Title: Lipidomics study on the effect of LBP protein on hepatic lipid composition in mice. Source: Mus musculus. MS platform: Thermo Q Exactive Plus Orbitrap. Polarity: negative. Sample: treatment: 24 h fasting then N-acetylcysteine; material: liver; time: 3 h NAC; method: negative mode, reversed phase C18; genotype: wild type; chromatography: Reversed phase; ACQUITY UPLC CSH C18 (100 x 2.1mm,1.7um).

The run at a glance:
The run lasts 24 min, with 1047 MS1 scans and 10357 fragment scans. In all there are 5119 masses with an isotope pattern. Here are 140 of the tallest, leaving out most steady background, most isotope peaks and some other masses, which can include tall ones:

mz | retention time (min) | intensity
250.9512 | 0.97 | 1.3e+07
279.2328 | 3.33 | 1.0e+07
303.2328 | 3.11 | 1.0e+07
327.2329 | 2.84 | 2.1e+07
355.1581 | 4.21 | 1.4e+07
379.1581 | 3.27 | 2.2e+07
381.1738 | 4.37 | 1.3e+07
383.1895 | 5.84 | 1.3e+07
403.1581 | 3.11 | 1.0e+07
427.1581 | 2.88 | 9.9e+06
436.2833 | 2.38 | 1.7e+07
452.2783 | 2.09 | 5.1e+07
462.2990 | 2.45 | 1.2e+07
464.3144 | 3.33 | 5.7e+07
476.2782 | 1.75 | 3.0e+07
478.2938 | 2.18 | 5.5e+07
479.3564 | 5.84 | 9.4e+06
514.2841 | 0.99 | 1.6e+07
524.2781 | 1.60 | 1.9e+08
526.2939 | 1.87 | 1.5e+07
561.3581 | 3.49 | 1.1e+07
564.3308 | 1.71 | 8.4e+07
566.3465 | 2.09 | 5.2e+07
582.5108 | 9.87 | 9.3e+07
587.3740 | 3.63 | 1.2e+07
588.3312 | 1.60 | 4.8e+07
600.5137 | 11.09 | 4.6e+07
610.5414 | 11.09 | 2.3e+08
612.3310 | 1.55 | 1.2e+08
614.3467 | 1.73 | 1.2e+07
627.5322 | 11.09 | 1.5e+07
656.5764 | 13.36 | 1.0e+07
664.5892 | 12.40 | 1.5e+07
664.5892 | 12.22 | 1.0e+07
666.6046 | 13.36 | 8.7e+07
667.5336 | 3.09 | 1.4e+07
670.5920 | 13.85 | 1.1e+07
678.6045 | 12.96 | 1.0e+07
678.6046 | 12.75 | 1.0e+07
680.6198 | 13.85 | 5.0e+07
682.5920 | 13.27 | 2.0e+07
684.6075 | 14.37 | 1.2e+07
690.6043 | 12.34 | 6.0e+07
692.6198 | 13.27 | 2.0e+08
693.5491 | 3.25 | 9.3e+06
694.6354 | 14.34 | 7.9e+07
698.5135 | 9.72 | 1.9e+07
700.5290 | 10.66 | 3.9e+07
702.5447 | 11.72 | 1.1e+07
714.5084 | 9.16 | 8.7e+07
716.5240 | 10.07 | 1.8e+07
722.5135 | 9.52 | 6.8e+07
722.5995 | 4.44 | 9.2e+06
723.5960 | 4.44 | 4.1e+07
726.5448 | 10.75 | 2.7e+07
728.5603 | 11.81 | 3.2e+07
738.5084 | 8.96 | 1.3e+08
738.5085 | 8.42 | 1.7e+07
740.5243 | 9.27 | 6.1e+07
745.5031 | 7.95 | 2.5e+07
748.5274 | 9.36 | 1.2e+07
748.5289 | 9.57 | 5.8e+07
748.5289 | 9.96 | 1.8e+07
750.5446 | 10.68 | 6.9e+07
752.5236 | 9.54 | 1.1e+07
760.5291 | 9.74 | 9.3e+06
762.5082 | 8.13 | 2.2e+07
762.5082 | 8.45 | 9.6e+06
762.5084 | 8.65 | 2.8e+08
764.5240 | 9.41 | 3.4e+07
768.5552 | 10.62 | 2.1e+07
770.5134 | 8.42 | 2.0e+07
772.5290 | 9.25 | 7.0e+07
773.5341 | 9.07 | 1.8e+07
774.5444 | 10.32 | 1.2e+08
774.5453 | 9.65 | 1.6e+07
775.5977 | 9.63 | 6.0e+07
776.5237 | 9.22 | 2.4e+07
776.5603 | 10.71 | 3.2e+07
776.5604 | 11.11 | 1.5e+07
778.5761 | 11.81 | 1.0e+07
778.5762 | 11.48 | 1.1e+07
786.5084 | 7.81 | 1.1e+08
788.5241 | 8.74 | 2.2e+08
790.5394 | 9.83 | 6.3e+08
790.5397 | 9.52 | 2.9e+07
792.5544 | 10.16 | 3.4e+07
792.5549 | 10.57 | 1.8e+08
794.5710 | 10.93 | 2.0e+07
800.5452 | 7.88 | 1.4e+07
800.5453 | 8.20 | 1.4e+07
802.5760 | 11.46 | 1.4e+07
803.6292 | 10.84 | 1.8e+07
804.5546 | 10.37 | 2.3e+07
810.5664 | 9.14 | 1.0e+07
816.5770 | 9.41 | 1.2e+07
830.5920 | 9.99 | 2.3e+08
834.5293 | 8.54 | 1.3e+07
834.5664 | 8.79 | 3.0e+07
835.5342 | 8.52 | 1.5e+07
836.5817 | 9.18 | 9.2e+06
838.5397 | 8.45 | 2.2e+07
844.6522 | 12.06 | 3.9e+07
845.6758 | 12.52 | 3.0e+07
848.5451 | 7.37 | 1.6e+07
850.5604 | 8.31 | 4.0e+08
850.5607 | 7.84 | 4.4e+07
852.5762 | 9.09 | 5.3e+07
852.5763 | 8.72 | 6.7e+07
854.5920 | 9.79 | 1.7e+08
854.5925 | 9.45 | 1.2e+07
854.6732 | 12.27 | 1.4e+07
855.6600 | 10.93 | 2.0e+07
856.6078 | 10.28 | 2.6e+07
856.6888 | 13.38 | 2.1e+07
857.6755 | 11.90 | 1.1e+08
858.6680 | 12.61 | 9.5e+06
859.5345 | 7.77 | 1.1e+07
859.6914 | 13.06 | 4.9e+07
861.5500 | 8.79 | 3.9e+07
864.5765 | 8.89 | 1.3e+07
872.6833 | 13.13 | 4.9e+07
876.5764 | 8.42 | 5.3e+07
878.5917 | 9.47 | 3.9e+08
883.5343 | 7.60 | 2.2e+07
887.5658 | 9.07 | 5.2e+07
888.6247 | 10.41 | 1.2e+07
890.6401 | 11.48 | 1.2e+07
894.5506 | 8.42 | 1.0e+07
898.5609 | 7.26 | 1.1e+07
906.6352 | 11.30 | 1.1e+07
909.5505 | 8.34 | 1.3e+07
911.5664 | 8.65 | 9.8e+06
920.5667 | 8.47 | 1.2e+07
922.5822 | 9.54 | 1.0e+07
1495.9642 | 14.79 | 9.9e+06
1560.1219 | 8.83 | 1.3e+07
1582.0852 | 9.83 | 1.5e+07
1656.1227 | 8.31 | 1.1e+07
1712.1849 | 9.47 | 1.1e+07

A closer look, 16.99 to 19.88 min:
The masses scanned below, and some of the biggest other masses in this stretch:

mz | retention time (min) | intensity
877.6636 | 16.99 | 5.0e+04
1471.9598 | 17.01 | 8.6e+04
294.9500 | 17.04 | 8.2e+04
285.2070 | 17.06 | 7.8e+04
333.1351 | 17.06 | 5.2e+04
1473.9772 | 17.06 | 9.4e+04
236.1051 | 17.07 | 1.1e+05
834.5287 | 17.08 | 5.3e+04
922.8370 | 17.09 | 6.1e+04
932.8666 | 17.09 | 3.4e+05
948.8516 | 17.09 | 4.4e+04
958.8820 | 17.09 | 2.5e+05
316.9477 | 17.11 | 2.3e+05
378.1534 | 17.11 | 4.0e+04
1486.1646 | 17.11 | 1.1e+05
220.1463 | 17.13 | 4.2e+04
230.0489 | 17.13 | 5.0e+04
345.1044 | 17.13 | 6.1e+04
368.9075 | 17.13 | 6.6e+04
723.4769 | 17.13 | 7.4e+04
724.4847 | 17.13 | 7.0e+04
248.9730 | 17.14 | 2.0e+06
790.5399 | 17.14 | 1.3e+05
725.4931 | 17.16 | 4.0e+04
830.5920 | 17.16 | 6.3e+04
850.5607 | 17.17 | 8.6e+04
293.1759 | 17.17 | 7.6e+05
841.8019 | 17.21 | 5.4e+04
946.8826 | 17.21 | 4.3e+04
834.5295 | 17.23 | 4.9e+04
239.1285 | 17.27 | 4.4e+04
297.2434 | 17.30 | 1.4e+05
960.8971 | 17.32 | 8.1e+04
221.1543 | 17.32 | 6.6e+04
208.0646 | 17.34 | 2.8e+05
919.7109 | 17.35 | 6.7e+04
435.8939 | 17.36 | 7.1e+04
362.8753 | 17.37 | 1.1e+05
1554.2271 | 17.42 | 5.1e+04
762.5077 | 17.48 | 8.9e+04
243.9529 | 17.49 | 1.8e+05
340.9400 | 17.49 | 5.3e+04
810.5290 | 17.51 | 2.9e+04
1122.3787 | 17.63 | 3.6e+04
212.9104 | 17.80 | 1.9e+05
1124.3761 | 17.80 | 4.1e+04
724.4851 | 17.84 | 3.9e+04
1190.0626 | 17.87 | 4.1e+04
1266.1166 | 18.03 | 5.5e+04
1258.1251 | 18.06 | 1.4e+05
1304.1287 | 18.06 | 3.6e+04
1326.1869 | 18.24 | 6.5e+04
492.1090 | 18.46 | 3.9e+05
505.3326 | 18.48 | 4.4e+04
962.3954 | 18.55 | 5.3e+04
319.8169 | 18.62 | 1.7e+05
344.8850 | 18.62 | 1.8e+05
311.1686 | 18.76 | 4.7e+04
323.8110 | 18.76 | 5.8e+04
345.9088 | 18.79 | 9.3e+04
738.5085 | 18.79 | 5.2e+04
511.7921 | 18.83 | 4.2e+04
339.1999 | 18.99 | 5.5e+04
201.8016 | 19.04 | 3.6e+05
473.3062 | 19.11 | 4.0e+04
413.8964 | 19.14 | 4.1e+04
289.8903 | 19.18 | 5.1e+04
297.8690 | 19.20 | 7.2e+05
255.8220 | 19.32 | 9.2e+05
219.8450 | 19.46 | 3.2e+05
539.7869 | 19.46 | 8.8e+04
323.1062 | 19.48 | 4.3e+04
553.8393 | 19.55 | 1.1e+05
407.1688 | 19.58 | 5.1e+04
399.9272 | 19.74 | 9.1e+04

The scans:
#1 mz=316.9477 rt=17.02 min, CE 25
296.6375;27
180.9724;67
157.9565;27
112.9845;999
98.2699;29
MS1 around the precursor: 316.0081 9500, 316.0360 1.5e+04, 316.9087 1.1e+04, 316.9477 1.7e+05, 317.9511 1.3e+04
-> Reads as inorganic or metal-containing ion. A better scan would help confirm this.

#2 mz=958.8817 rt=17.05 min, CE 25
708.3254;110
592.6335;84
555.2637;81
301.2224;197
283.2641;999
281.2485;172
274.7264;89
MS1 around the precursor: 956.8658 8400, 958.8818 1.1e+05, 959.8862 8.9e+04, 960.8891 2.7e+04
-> Ion formula probably C61H116NO6-. A better scan would help confirm this.
Peaks: 281.2485 = C18H33O2-; 283.2641 = C18H35O2-

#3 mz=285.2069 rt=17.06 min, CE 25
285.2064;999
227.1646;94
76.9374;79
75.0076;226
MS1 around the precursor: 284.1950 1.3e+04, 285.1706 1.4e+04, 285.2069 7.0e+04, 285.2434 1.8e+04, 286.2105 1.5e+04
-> Ion formula probably C16H29O4-.

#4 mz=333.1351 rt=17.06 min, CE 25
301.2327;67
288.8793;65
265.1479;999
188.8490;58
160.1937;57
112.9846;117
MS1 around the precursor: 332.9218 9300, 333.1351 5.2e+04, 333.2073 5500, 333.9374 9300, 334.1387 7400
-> Ion formula probably C13H26NaO6S-. This ion alone may not settle the call.
Peaks: 112.9846 = C2H2NaO4-; 265.1479 = C12H25O4S- (loss of CHNaO2)

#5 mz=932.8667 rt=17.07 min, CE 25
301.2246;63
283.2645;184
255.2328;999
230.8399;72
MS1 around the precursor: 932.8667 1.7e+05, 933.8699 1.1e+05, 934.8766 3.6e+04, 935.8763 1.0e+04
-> Ion formula probably C59H114NO6-. A better scan would help confirm this.
Peaks: 255.2328 = C16H31O2-; 283.2645 = C18H35O2-

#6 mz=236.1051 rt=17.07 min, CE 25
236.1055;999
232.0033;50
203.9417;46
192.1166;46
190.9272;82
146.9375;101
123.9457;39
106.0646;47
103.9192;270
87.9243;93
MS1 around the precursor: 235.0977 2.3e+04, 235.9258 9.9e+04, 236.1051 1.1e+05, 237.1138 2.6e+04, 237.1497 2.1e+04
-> Reads as inorganic or metal-containing ion. The spectrum may be mixed.

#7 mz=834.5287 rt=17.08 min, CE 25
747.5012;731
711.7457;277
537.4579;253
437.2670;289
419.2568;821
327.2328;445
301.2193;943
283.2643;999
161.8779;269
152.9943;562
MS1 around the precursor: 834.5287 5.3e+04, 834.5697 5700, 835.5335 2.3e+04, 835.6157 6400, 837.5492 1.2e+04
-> Ion formula C46H77NO10P-; adduct and structure open. Likely class: Glycerophospholipids.
Peaks: 283.2643 = C18H35O2-; 327.2328 = C22H31O2-; 419.2568 = C21H40O6P-; 437.2670 = C21H42O7P-

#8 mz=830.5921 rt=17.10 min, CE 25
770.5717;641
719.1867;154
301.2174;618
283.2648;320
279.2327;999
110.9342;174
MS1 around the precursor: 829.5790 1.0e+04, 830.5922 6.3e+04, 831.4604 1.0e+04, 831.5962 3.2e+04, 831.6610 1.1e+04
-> Level 3: PC 18:0_18:2 | C44H84NO8P | [M+HCOO]-. Chain lengths come from the fragments; sn-positions and double-bond positions are open.
Peaks: 279.2327 = C18H31O2-; 283.2648 = C18H35O2-; 301.2174 = C20H29O2-; 770.5717 = C43H81NO8P- (loss of C2H4O2)

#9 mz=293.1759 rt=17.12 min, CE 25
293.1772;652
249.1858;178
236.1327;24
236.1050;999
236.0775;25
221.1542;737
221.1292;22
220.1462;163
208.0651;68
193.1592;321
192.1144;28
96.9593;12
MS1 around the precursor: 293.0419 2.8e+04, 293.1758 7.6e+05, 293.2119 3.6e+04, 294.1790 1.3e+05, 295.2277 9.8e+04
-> Precursor ion composition C17H25O4-; no structure assigned.
Peaks: 193.1592 = C13H21O-; 220.1462 = C14H20O2-•; 221.1542 = C14H21O2- (loss of C3H4O2); 236.1050 = C13H16O4-•; 249.1858 = C16H25O2- (loss of CO2); 293.1772 = C17H25O4- precursor

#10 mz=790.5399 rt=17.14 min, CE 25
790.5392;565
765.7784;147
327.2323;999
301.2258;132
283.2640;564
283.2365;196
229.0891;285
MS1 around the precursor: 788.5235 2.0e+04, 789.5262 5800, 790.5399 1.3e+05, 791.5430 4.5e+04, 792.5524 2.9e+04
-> C45H77NO8P-; most likely C45H78NO8P as [M-H]-. No structure assigned. Likely class: Glycerophospholipids.
Peaks: 229.0891 = C17H11N-•; 283.2640 = C18H35O2-; 327.2323 = C22H31O2-; 790.5392 = C45H77NO8P- precursor

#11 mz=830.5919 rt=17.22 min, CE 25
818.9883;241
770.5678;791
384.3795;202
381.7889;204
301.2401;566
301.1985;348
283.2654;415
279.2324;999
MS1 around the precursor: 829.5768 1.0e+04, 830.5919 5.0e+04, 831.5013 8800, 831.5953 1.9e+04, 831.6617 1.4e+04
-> phosphatidylcholine; PC 18:0_18:2; C44H84NO8P; [M+HCOO]-.
Peaks: 279.2324 = C18H31O2-; 301.2401 = C20H31NO-•; 770.5678 = C43H81NO8P- (loss of C2H4O2)

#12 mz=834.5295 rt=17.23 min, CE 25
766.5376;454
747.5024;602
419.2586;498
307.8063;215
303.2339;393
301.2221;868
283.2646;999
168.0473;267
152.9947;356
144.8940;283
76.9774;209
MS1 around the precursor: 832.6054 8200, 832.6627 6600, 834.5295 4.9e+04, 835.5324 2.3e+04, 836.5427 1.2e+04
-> Ion formula C46H77NO10P-; adduct and structure open. Likely class: Glycerophospholipids.
Peaks: 152.9947 = C3H6O5P-; 283.2646 = C18H35O2-; 419.2586 = C28H35O3-

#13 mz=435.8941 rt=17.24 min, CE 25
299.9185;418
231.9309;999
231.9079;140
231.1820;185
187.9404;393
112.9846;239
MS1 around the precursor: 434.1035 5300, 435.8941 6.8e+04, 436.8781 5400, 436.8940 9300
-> Reads as inorganic or metal-containing ion.

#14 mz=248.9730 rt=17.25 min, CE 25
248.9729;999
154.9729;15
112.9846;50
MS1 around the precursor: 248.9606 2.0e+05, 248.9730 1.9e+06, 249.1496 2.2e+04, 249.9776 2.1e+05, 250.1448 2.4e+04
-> Reads as inorganic or metal-containing ion. A better scan would help confirm this.

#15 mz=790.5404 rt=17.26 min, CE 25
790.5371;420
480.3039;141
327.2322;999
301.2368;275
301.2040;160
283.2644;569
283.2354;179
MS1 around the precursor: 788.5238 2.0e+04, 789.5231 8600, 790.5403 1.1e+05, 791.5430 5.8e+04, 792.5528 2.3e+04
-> C45H77NO8P-; most likely C45H78NO8P as [M-H]-. No structure assigned. Likely class: Glycerophospholipids.
Peaks: 283.2644 = C18H35O2-; 301.2040 = C19H27NO2-•; 327.2322 = C22H31O2-; 790.5371 = C45H77NO8P- precursor

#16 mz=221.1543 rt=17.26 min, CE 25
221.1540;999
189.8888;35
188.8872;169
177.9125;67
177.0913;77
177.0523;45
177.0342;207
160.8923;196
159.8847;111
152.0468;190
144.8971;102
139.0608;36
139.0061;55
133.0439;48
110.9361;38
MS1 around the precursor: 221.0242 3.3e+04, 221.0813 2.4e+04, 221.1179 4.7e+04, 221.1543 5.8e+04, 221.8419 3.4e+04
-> Ion formula C14H21O2-; adduct and structure open. May be an in-source fragment. The spectrum may be mixed.

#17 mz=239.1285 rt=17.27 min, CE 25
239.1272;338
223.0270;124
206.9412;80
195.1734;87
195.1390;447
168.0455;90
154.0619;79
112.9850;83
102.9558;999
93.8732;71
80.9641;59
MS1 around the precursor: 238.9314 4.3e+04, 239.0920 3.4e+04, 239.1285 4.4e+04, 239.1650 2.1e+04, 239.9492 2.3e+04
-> Losses from the precursor: CO2 to 195.1390. The spectrum may be mixed.

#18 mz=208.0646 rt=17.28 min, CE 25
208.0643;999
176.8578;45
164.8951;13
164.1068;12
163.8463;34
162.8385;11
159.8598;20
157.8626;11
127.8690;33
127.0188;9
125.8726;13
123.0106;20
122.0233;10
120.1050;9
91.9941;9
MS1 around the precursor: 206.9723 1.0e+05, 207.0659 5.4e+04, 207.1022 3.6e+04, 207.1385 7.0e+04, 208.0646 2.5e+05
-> Reads as inorganic or metal-containing ion.

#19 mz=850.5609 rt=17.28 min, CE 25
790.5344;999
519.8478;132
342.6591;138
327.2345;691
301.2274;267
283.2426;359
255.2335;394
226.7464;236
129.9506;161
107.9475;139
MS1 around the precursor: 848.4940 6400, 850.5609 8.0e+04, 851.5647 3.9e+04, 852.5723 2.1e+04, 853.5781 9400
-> Fragments are those of a phosphatidylcholine. Mass fits PC 16:0_22:6, C46H80NO8P, as [M+HCOO]-.
Peaks: 255.2335 = C16H31O2-; 283.2426 = C21H31-

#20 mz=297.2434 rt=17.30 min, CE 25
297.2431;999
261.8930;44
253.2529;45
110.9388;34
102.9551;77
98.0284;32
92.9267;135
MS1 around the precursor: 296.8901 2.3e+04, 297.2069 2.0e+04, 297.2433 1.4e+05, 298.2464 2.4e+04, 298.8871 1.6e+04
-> Ion formula probably C18H33O3-. A better scan would help confirm this.

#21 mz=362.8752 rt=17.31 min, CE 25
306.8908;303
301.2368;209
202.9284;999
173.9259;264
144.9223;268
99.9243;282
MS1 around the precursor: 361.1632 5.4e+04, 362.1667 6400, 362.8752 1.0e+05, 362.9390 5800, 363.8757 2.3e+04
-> Reads as inorganic or metal-containing ion.

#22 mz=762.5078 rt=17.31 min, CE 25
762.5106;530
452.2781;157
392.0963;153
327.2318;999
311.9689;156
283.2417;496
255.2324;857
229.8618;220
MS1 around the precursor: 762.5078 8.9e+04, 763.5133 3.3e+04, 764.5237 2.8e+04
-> C43H73NO8P-; most likely C43H74NO8P as [M-H]-. No structure assigned. Likely class: Glycerophospholipids.
Peaks: 255.2324 = C16H31O2-; 327.2318 = C22H31O2-; 452.2781 = C21H43NO7P-; 762.5106 = C43H73NO8P- precursor

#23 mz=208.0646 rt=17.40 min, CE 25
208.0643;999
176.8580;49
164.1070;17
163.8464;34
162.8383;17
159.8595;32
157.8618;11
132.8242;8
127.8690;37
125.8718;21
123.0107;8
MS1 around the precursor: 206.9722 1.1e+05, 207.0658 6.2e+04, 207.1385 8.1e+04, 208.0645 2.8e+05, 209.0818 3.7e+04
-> Reads as inorganic or metal-containing ion.

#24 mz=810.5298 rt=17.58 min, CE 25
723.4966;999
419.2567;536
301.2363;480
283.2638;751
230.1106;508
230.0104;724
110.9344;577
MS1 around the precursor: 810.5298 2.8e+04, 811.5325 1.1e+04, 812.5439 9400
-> Ion formula C44H77NO10P-; adduct and structure open. Likely class: Glycerophospholipids.
Peaks: 283.2638 = C18H35O2-; 419.2567 = C21H40O6P-; 723.4966 = C41H72O8P- (loss of C3H5NO2)

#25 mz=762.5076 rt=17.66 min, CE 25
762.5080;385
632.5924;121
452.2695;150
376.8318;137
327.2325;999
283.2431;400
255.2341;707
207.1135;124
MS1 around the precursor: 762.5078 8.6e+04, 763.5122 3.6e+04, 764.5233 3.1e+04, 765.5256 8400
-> C43H73NO8P-; most likely C43H74NO8P as [M-H]-. No structure assigned. Likely class: Glycerophospholipids.
Peaks: 283.2431 = C21H31-; 327.2325 = C22H31O2-; 452.2695 = C25H41O5P-•; 762.5080 = C43H73NO8P- precursor

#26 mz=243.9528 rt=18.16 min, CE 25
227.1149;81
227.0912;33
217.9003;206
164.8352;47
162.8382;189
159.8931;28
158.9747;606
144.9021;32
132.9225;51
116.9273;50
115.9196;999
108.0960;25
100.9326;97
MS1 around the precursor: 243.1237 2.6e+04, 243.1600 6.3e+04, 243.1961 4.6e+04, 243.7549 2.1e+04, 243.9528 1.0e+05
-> Reads as inorganic or metal-containing ion.

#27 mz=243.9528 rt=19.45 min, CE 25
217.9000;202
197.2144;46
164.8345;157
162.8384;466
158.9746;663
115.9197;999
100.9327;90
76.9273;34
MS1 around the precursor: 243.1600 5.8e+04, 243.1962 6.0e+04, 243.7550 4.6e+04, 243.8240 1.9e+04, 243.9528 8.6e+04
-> Reads as inorganic or metal-containing ion.

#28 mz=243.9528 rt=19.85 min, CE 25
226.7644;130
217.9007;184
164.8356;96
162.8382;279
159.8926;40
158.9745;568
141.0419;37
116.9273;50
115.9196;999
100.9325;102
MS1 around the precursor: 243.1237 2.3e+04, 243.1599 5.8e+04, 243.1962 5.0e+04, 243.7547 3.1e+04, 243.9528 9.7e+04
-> Reads as inorganic or metal-containing ion.

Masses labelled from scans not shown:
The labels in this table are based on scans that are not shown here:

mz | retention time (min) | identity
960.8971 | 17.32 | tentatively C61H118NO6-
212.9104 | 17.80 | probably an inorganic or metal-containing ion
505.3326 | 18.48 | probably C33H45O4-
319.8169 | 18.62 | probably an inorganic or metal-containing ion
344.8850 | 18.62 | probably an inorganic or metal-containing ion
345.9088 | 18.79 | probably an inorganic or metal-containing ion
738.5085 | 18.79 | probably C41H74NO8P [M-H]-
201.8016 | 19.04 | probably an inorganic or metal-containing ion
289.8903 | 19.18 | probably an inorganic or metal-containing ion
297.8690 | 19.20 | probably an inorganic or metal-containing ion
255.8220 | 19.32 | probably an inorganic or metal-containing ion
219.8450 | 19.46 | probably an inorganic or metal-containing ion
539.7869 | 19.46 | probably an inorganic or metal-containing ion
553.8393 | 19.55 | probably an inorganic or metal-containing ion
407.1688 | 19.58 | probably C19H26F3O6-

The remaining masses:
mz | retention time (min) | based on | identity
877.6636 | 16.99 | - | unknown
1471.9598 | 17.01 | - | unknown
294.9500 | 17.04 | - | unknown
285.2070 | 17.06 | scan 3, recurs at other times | tentatively C16H29O4- (perhaps background, or a peak's tail)
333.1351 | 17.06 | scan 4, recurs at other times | tentatively C13H26NaO6S- (perhaps background, or a peak's tail)
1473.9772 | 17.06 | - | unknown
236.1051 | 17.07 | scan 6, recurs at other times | probably an inorganic or metal-containing ion (perhaps background, or a peak's tail)
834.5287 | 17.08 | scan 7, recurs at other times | C46H77NO10P- (perhaps background, or a peak's tail)
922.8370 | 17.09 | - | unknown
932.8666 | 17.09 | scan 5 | tentatively C59H114NO6-
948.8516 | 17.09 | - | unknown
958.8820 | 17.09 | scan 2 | tentatively C61H116NO6-
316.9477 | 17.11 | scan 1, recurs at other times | probably an inorganic or metal-containing ion (perhaps background, or a peak's tail)
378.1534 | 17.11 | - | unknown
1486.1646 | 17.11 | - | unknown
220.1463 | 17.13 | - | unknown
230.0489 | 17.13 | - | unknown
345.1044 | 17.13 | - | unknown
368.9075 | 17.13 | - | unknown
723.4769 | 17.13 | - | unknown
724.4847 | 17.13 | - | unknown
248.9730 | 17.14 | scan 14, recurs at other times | probably an inorganic or metal-containing ion (perhaps background, or a peak's tail)
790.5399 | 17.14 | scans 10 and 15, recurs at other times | probably C45H78NO8P [M-H]- (perhaps background, or a peak's tail)
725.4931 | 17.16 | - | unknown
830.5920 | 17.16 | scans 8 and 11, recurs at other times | PC 18:0_18:2, C44H84NO8P [M+HCOO]- (perhaps background, or a peak's tail)
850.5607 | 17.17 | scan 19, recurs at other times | PC 16:0_22:6, C46H80NO8P [M+HCOO]- (perhaps background, or a peak's tail)
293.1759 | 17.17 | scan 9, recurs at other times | C17H25O4- (perhaps background, or a peak's tail)
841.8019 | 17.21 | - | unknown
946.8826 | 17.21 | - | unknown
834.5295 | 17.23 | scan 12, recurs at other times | C46H77NO10P- (perhaps background, or a peak's tail)
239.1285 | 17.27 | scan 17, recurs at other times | unknown (perhaps background, or a peak's tail)
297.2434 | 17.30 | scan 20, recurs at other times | tentatively C18H33O3- (perhaps background, or a peak's tail)
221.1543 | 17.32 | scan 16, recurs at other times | probably C14H21O2- (the spectrum may be mixed) (perhaps background, or a peak's tail)
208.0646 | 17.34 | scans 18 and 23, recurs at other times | probably an inorganic or metal-containing ion (perhaps background, or a peak's tail)
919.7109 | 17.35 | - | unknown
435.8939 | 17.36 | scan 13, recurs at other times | probably an inorganic or metal-containing ion (perhaps background, or a peak's tail)
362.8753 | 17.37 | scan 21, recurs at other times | probably an inorganic or metal-containing ion (perhaps background, or a peak's tail)
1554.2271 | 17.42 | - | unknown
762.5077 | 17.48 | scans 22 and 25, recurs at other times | probably C43H74NO8P [M-H]- (perhaps background, or a peak's tail)
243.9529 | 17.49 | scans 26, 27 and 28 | probably an inorganic or metal-containing ion
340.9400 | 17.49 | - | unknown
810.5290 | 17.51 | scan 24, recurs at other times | C44H77NO10P- (perhaps background, or a peak's tail)
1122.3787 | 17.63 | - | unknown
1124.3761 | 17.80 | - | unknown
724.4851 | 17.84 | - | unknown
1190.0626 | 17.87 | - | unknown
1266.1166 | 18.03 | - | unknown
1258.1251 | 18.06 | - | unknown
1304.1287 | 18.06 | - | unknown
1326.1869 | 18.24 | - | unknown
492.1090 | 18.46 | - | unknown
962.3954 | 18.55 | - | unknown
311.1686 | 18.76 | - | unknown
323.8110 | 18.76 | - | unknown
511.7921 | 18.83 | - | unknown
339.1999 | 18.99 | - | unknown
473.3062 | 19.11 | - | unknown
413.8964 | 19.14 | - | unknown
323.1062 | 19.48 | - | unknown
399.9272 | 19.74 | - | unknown